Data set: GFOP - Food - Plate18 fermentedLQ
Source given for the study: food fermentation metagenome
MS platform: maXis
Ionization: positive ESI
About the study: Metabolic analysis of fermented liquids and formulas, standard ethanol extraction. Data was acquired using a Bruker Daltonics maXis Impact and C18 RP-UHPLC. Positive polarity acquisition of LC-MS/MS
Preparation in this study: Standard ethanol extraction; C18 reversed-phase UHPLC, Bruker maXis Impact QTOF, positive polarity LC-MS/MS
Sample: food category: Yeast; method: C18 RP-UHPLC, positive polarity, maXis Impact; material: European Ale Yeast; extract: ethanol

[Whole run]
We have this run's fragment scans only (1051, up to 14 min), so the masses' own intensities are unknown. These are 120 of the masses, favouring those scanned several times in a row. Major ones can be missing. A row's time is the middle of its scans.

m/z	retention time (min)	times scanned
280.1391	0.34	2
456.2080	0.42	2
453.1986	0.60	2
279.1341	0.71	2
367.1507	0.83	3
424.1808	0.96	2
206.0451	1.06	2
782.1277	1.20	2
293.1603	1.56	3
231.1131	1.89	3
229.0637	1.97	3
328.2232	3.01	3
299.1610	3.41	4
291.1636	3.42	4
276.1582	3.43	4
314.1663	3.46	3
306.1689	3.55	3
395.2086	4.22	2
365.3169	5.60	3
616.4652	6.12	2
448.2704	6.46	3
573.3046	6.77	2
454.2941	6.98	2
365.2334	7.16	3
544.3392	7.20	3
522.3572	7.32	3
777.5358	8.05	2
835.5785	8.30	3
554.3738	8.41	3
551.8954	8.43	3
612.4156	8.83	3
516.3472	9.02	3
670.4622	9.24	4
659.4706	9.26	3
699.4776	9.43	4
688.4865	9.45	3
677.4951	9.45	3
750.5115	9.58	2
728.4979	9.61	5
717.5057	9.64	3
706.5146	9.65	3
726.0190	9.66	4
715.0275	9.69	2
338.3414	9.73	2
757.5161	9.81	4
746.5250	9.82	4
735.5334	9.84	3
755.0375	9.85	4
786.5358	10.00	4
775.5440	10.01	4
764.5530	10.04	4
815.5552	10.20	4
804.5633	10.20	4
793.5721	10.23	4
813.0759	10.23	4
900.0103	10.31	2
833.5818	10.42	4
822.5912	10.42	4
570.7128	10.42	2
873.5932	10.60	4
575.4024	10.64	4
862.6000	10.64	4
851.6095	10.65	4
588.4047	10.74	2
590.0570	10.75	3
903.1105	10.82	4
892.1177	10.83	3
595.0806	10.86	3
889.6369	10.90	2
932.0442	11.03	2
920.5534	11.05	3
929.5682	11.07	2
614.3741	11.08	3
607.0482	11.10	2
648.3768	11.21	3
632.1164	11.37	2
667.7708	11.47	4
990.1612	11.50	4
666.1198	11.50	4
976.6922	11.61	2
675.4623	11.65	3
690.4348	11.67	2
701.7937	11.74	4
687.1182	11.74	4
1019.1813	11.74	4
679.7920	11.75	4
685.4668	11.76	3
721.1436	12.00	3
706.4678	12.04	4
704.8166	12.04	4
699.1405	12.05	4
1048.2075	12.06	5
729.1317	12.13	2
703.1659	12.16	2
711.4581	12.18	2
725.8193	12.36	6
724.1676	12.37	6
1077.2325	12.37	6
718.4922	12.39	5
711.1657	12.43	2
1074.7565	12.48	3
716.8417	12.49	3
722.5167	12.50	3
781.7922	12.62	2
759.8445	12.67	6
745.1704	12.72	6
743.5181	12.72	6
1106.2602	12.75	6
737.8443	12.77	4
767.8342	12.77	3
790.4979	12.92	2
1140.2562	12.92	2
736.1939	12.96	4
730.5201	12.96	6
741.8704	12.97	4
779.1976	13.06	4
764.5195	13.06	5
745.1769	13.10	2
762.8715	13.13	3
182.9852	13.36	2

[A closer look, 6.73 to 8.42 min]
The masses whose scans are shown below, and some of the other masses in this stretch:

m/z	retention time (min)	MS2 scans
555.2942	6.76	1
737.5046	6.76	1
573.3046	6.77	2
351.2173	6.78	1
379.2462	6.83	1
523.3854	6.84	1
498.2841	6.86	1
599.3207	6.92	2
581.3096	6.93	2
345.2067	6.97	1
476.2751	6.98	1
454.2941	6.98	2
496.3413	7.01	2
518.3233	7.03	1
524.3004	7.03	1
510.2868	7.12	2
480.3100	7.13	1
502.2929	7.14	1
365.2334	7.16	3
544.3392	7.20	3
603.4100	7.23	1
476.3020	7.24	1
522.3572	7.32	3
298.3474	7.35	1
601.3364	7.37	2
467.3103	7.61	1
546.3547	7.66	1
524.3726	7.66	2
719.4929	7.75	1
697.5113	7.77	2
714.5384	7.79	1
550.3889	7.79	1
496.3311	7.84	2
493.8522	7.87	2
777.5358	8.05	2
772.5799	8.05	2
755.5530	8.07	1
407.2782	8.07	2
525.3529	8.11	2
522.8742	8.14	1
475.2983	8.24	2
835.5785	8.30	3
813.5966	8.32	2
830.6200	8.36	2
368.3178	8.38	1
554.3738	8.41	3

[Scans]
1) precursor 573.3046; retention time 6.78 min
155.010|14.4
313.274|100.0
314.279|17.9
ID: Likely the lipid LPI 16:0 (C25H49O12P, [M+H]+).
Assigned peaks:
- m/z 155.010 C3H8O5P+
- m/z 313.274 C19H37O3+

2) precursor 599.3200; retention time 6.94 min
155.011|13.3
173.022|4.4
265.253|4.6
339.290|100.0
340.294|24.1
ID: C27H52O12P+; most likely C27H51O12P as [M+H]+. No structure assigned. Class: Glycerophospholipids.
Assigned peaks:
- m/z 155.011 C3H8O5P+
- m/z 173.022 C3H10O6P+
- m/z 265.253 C18H33O+
- m/z 339.290 C21H39O3+

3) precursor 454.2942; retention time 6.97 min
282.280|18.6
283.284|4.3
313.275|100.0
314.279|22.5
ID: LPE 16:0, C21H44NO7P, [M+H]+; lysophosphatidylethanolamine by its class-specific fragments.
Assigned peaks:
- m/z 282.280 C18H36NO+
- m/z 313.275 C19H37O3+

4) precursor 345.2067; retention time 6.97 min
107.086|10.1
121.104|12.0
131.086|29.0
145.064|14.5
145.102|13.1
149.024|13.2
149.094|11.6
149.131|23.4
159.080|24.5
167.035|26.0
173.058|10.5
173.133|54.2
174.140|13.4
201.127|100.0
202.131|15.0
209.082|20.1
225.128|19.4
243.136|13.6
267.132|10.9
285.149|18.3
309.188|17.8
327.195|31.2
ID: The ion is C21H29O4+.
Assigned peaks:
- m/z 107.086 C8H11+
- m/z 131.086 C10H11+
- m/z 145.064 C10H9O+
- m/z 145.102 C11H13+
- m/z 149.024 C8H5O3+
- m/z 159.080 C11H11O+
- m/z 173.133 C13H17+
- m/z 174.140 C13H18+•
- m/z 201.127 C14H17O+
- m/z 209.082 C11H13O4+
- m/z 225.128 C16H17O+
- m/z 285.149 C18H21O3+
- m/z 327.195 C21H27O3+

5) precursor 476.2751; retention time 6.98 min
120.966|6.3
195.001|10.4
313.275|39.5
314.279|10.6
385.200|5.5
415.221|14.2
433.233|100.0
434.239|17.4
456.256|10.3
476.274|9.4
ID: Comes out with scan 3, and the two masses fit one molecule, C21H44NO7P, as [M+H]+ there and [M+Na]+ here. Level 3: C21H44NO7P | [M+Na]+ | LPE 16:0 or isomer. Belongs to lysophosphatidylethanolamine.
Assigned peaks:
- m/z 313.275 C19H37O3+
- m/z 415.221 C19H37NaO6P+
- m/z 433.233 C19H39NaO7P+
- m/z 476.274 C21H44NNaO7P+ (precursor)

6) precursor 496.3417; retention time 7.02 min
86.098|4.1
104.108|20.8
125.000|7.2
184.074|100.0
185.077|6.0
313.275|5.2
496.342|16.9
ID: Lipid: LPC 16:0 (C24H50NO7P, [M+H]+).
Assigned peaks:
- m/z 104.108 C5H14NO+
- m/z 125.000 C2H6O4P+
- m/z 184.074 C5H15NO4P+
- m/z 313.275 C19H37O3+
- m/z 496.342 C24H51NO7P+ (precursor)

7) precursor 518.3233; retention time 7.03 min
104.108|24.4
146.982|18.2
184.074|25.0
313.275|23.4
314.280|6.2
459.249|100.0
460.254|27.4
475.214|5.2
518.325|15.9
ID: Elutes with scan 6, and the two masses fit one molecule, C24H50NO7P, as [M+H]+ there and [M+Na]+ here. [M+Na]+ of C24H50NO7P. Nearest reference: LPC 16:0; the fit is partial. Branching and the place of the chain on the backbone are not determined.
Assigned peaks:
- m/z 104.108 C5H14NO+
- m/z 146.982 C2H5NaO4P+
- m/z 313.275 C19H37O3+
- m/z 459.249 C21H41NaO7P+
- m/z 518.325 C24H50NNaO7P+ (precursor)

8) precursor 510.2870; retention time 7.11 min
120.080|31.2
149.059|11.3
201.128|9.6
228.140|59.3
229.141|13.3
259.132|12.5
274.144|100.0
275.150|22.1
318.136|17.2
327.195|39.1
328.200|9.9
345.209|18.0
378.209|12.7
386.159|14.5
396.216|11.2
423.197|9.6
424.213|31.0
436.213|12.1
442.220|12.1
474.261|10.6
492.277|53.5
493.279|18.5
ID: Tentative composition C30H40NO6+.
Assigned peaks:
- m/z 120.080 C8H10N+
- m/z 201.128 C14H17O+
- m/z 259.132 C16H19O3+
- m/z 274.144 C16H20NO3+
- m/z 318.136 C17H20NO5+
- m/z 327.195 C21H27O3+
- m/z 345.209 C24H27NO+•
- m/z 378.209 C24H28NO3+
- m/z 386.159 C21H24NO6+
- m/z 396.216 C24H30NO4+
- m/z 424.213 C25H30NO5+
- m/z 436.213 C26H30NO5+
- m/z 492.277 C30H38NO5+

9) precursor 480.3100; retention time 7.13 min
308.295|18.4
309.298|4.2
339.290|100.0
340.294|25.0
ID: Fragments are those of a lysophosphatidylethanolamine. Mass fits LPE 18:1, C23H46NO7P, as [M+H]+. The chain is known only by its carbons and double bonds.
Assigned peaks:
- m/z 308.295 C20H38NO+
- m/z 339.290 C21H39O3+

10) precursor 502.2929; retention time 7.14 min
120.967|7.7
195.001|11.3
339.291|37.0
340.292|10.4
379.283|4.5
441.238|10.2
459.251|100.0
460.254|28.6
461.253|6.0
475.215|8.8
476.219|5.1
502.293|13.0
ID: Elutes with scan 9, and the two masses fit one molecule, C23H46NO7P, as [M+H]+ there and [M+Na]+ here. Lipid LPE 18:1 (C23H46NO7P, [M+Na]+), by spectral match. Double-bond position and branching are not determined.
Assigned peaks:
- m/z 339.291 C21H39O3+
- m/z 379.283 C21H40NaO4+
- m/z 441.238 C21H39NaO6P+
- m/z 459.251 C21H41NaO7P+
- m/z 502.293 C23H46NNaO7P+ (precursor)

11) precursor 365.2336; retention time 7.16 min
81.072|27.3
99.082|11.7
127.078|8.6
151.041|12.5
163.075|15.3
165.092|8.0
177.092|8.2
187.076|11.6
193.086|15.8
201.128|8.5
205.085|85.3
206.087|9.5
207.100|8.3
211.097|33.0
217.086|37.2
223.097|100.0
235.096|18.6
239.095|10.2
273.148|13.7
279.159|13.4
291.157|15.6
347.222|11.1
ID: C21H33O5+; most likely C21H32O5 as [M+H]+. No structure assigned.
Ranked candidates for C21H32O5 [M+H]+:
- 0.28 CC(C)=CCC1=C(O)C(O)(CCC(C)C)C(=O)C(C(=O)CC(C)C)=C1O
- 0.18 CC(C)=CCC(O)C1(O)C(O)=C(C(=O)CC(C)C)C(=O)C1CC=C(C)C
- 0.04 CCC(C)C(=O)C1C(=O)C(CC=C(C)C)C(O)C(O)(CC=C(C)C)C1=O
- 0.50 other
Assigned peaks:
- m/z 163.075 C10H11O2+
- m/z 177.092 C11H13O2+
- m/z 187.076 C12H11O2+
- m/z 193.086 C11H13O3+
- m/z 201.128 C14H17O+
- m/z 205.085 C12H13O3+
- m/z 211.097 C11H15O4+
- m/z 223.097 C12H15O4+
- m/z 235.096 C13H15O4+
- m/z 279.159 C16H23O4+
- m/z 347.222 C21H31O4+

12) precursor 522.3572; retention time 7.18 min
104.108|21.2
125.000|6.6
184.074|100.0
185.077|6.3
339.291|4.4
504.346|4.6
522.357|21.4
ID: Fragments are those of a lysophosphatidylcholine. Mass fits LPC 18:1, C26H52NO7P, as [M+H]+.
Assigned peaks:
- m/z 104.108 C5H14NO+
- m/z 125.000 C2H6O4P+
- m/z 184.074 C5H15NO4P+
- m/z 339.291 C21H39O3+
- m/z 504.346 C26H51NO6P+
- m/z 522.357 C26H53NO7P+ (precursor)

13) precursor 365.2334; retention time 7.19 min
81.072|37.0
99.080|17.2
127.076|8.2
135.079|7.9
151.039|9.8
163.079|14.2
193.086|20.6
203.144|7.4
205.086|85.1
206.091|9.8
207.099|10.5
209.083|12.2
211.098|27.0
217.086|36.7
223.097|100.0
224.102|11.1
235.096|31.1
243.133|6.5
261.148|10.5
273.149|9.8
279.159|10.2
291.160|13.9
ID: C21H33O5+; most likely C21H32O5 as [M+H]+. No structure assigned.
Ranked candidates for C21H32O5 [M+H]+:
- 0.28 CC(C)=CCC1=C(O)C(O)(CCC(C)C)C(=O)C(C(=O)CC(C)C)=C1O
- 0.18 CC(C)=CCC(O)C1(O)C(O)=C(C(=O)CC(C)C)C(=O)C1CC=C(C)C
- 0.04 CCC(C)C(=O)C1C(=O)C(CC=C(C)C)C(O)C(O)(CC=C(C)C)C1=O
- 0.50 other
Assigned peaks:
- m/z 99.080 C6H11O+
- m/z 127.076 C7H11O2+
- m/z 151.039 C8H7O3+
- m/z 193.086 C11H13O3+
- m/z 203.144 C14H19O+
- m/z 205.086 C12H13O3+
- m/z 223.097 C12H15O4+
- m/z 235.096 C13H15O4+
- m/z 261.148 C16H21O3+
- m/z 279.159 C16H23O4+
- m/z 291.160 C17H23O4+

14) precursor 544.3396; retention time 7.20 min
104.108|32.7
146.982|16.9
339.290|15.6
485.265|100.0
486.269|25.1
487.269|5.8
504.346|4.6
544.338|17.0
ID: [M+Na]+ of C26H52NO7P. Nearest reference: LPC 18:1; the fit is partial. Class: lysophosphatidylcholine.
Assigned peaks:
- m/z 104.108 C5H14NO+
- m/z 146.982 C2H5NaO4P+
- m/z 339.290 C21H39O3+
- m/z 485.265 C23H43NaO7P+
- m/z 544.338 C26H52NNaO7P+ (precursor)

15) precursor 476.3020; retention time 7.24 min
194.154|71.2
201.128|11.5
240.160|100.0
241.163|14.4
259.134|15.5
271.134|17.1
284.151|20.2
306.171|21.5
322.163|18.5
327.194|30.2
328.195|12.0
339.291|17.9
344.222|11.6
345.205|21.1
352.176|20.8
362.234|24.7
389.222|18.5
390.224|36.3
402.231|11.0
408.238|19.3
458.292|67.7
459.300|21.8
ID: The ion is C27H42NO6+.
Assigned peaks:
- m/z 194.154 C12H20NO+
- m/z 201.128 C14H17O+
- m/z 240.160 C13H22NO3+
- m/z 259.134 C16H19O3+
- m/z 271.134 C17H19O3+
- m/z 284.151 C14H22NO5+
- m/z 306.171 C17H24NO4+
- m/z 327.194 C21H27O3+
- m/z 339.291 C21H39O3+
- m/z 344.222 C21H30NO3+
- m/z 345.205 C21H29O4+
- m/z 352.176 C18H26NO6+
- m/z 362.234 C21H32NO4+
- m/z 389.222 C22H31NO5+•
- m/z 408.238 C22H34NO6+
- m/z 458.292 C27H40NO5+
- m/z 459.300 C27H41NO5+•

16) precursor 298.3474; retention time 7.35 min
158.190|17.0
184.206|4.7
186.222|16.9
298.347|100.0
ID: The ion is C20H44N+. Class: Organonitrogen compounds.
Assigned peaks:
- m/z 158.190 C10H24N+
- m/z 184.206 C12H26N+
- m/z 186.222 C12H28N+
- m/z 298.347 C20H44N+ (precursor)

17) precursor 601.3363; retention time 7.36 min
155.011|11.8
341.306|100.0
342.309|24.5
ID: Likely the lipid LPI 18:0 (C27H53O12P, [M+H]+).
Assigned peaks:
- m/z 155.011 C3H8O5P+
- m/z 341.306 C21H41O3+

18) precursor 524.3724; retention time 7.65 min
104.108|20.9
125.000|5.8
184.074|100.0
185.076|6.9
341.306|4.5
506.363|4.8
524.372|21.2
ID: Lipid: LPC 18:0 (C26H54NO7P, [M+H]+). Branching and the place of the chain on the backbone are not determined.
Assigned peaks:
- m/z 104.108 C5H14NO+
- m/z 125.000 C2H6O4P+
- m/z 184.074 C5H15NO4P+
- m/z 341.306 C21H41O3+
- m/z 506.363 C26H53NO6P+
- m/z 524.372 C26H55NO7P+ (precursor)

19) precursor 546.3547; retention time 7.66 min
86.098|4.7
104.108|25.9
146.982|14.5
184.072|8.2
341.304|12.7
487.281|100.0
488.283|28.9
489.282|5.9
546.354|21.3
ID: Appears at about the same time as scan 18, and the two masses fit one molecule, C26H54NO7P, as [M+H]+ there and [M+Na]+ here. LPC 18:0, C26H54NO7P, [M+Na]+ (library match). The spectrum gives chain length, not branching or attachment site. (lysophosphatidylcholine).
Assigned peaks:
- m/z 104.108 C5H14NO+
- m/z 146.982 C2H5NaO4P+
- m/z 341.304 C21H41O3+
- m/z 487.281 C23H45NaO7P+
- m/z 546.354 C26H54NNaO7P+ (precursor)

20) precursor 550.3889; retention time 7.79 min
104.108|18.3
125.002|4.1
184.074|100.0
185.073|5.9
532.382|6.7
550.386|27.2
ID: Lipid: LPC 20:1 (C28H56NO7P, [M+H]+). Double-bond position and branching are not determined.
Assigned peaks:
- m/z 104.108 C5H14NO+
- m/z 184.074 C5H15NO4P+
- m/z 550.386 C28H57NO7P+ (precursor)

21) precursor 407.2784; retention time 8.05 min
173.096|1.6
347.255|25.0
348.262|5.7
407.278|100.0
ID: Tentative composition C22H40NaO5+. A better scan would help confirm this.
Assigned peaks:
- m/z 173.096 C12H13O+
- m/z 347.255 C20H36NaO3+
- m/z 407.278 C22H40NaO5+ (precursor)

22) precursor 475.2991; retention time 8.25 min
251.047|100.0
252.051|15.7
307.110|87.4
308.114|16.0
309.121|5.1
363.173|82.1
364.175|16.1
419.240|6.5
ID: C28H44O4P+; most likely C28H43O4P as [M+H]+. No structure assigned. Class: Organic phosphoric acids and derivatives.
Assigned peaks:
- m/z 251.047 C12H12O4P+
- m/z 307.110 C16H20O4P+
- m/z 363.173 C20H28O4P+

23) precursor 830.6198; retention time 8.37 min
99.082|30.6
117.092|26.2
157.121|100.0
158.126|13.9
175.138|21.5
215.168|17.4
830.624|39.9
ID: Tentative composition C42H88NO14+. This spectrum alone may not be enough to confirm it.

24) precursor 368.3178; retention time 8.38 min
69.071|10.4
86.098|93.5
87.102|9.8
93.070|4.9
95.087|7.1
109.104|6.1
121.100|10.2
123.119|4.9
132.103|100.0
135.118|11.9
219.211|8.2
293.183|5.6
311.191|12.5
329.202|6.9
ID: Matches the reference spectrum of FA 16:1 amide of leucine: C22H41NO3, ion [M+H]+. The chain is known only by its carbons and double bonds.
Assigned peaks:
- m/z 93.070 C7H9+
- m/z 132.103 C6H14NO2+
- m/z 135.118 C10H15+
- m/z 219.211 C16H27+

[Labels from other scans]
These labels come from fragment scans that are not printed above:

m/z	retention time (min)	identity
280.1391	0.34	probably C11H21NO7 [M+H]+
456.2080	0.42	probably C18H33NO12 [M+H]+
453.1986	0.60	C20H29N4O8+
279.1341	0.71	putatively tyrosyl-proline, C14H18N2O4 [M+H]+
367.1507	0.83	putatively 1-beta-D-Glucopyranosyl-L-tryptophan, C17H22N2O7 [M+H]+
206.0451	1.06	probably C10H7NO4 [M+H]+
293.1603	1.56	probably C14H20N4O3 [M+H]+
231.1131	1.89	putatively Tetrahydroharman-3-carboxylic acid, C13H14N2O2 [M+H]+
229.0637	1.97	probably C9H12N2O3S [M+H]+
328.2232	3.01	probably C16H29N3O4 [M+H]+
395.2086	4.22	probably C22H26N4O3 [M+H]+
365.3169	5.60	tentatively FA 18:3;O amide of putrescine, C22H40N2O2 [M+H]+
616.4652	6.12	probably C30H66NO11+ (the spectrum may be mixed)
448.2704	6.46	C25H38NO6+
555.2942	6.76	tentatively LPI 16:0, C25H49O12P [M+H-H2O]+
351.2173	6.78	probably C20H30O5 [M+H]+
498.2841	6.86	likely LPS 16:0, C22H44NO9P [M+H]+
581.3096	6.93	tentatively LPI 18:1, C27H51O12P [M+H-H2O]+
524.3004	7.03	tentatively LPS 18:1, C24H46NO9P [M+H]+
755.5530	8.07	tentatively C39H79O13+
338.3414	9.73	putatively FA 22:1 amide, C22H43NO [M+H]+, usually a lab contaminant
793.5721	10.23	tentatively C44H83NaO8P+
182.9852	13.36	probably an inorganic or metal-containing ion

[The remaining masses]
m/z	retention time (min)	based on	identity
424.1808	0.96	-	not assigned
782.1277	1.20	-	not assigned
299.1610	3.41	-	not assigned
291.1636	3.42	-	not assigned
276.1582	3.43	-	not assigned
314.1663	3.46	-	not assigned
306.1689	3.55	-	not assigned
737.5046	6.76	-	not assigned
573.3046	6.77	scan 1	likely LPI 16:0, C25H49O12P [M+H]+
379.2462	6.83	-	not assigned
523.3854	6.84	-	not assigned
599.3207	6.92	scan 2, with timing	probably [M+H]+ of the molecule that gives 581.3096 (tentatively LPI 18:1)
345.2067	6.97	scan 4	C21H29O4+
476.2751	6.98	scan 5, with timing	probably [M+Na]+ of the molecule that gives 454.2941 (LPE 16:0)
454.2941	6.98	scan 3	LPE 16:0, C21H44NO7P [M+H]+
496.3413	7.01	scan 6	LPC 16:0, C24H50NO7P [M+H]+
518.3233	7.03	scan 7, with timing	probably [M+Na]+ of the molecule that gives 496.3413 (LPC 16:0)
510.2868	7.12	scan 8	tentatively C30H40NO6+
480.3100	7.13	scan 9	LPE 18:1, C23H46NO7P [M+H]+
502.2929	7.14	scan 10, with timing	probably [M+Na]+ of the molecule that gives 480.3100 (LPE 18:1)
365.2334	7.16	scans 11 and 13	probably C21H32O5 [M+H]+
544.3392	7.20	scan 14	tentatively LPC 18:1 or an isomer, C26H52NO7P [M+Na]+
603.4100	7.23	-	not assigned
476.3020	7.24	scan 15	C27H42NO6+
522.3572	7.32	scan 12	LPC 18:1, C26H52NO7P [M+H]+
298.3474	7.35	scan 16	C20H44N+
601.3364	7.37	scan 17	likely LPI 18:0, C27H53O12P [M+H]+
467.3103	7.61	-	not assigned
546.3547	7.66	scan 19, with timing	probably [M+Na]+ of the molecule that gives 524.3726 (LPC 18:0)
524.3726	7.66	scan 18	LPC 18:0, C26H54NO7P [M+H]+
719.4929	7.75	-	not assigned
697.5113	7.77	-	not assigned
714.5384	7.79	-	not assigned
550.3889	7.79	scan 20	LPC 20:1, C28H56NO7P [M+H]+
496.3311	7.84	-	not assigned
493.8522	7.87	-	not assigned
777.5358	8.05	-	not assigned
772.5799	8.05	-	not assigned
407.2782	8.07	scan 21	tentatively C22H40NaO5+
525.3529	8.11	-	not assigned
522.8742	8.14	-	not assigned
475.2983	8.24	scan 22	probably C28H43O4P [M+H]+
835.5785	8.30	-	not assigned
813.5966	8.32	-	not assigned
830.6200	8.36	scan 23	tentatively C42H88NO14+
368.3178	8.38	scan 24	putatively FA 16:1 amide of leucine, C22H41NO3 [M+H]+
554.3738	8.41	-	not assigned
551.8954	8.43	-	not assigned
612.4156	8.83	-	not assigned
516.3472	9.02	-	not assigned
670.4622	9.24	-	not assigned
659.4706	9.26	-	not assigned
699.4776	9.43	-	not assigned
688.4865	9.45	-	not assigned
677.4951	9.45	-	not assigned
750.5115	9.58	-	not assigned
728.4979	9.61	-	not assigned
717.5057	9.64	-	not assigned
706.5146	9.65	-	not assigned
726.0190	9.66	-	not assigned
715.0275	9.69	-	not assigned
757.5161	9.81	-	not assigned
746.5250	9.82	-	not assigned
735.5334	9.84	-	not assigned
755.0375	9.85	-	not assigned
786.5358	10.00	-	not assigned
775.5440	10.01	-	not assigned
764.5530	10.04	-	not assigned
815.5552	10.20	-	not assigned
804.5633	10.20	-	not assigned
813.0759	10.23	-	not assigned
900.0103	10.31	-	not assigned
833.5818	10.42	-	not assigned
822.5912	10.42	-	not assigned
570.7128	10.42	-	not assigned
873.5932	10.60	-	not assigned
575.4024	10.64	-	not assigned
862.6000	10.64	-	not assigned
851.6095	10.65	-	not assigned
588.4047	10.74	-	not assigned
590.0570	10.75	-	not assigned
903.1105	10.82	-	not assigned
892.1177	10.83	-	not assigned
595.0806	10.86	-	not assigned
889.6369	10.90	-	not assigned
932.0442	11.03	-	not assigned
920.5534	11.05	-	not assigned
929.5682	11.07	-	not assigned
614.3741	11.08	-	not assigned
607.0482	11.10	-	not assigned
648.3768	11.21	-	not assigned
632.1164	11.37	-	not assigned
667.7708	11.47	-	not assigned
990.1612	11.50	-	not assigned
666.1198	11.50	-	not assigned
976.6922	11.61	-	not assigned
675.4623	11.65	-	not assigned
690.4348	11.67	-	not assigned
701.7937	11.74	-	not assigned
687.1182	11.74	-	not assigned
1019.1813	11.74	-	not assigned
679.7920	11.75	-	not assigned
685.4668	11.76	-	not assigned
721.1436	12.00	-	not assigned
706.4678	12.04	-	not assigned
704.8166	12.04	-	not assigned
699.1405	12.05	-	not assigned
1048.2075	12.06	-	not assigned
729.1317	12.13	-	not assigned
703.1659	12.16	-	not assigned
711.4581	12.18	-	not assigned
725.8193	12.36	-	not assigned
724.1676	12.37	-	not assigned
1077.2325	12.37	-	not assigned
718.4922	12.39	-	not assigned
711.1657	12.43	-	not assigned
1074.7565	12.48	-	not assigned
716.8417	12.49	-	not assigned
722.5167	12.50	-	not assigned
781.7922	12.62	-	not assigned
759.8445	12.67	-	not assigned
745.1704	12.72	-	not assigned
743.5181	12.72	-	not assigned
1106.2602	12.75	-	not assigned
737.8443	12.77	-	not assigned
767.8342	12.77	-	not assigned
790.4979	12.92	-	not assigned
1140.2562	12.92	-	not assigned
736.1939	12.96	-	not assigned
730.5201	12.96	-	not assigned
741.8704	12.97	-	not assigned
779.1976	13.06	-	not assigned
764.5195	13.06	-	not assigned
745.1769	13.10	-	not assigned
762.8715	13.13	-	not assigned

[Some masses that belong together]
- At 6.93 min, 2 masses probably come from one molecule, tentatively LPI 18:1 (C27H51O12P): 581.3096 [M+H-H2O]+ and 599.3207 [M+H]+.
- At 6.98 min, 2 masses probably come from one molecule, LPE 16:0 (C21H44NO7P): 454.2941 [M+H]+ and 476.2751 [M+Na]+.
- At 7.01 min, 2 masses probably come from one molecule, LPC 16:0 (C24H50NO7P): 496.3413 [M+H]+ and 518.3233 [M+Na]+.
- At 7.13 min, 2 masses probably come from one molecule, LPE 18:1 (C23H46NO7P): 480.3100 [M+H]+ and 502.2929 [M+Na]+.
- At 7.66 min, 2 masses probably come from one molecule, LPC 18:0 (C26H54NO7P): 524.3726 [M+H]+ and 546.3547 [M+Na]+.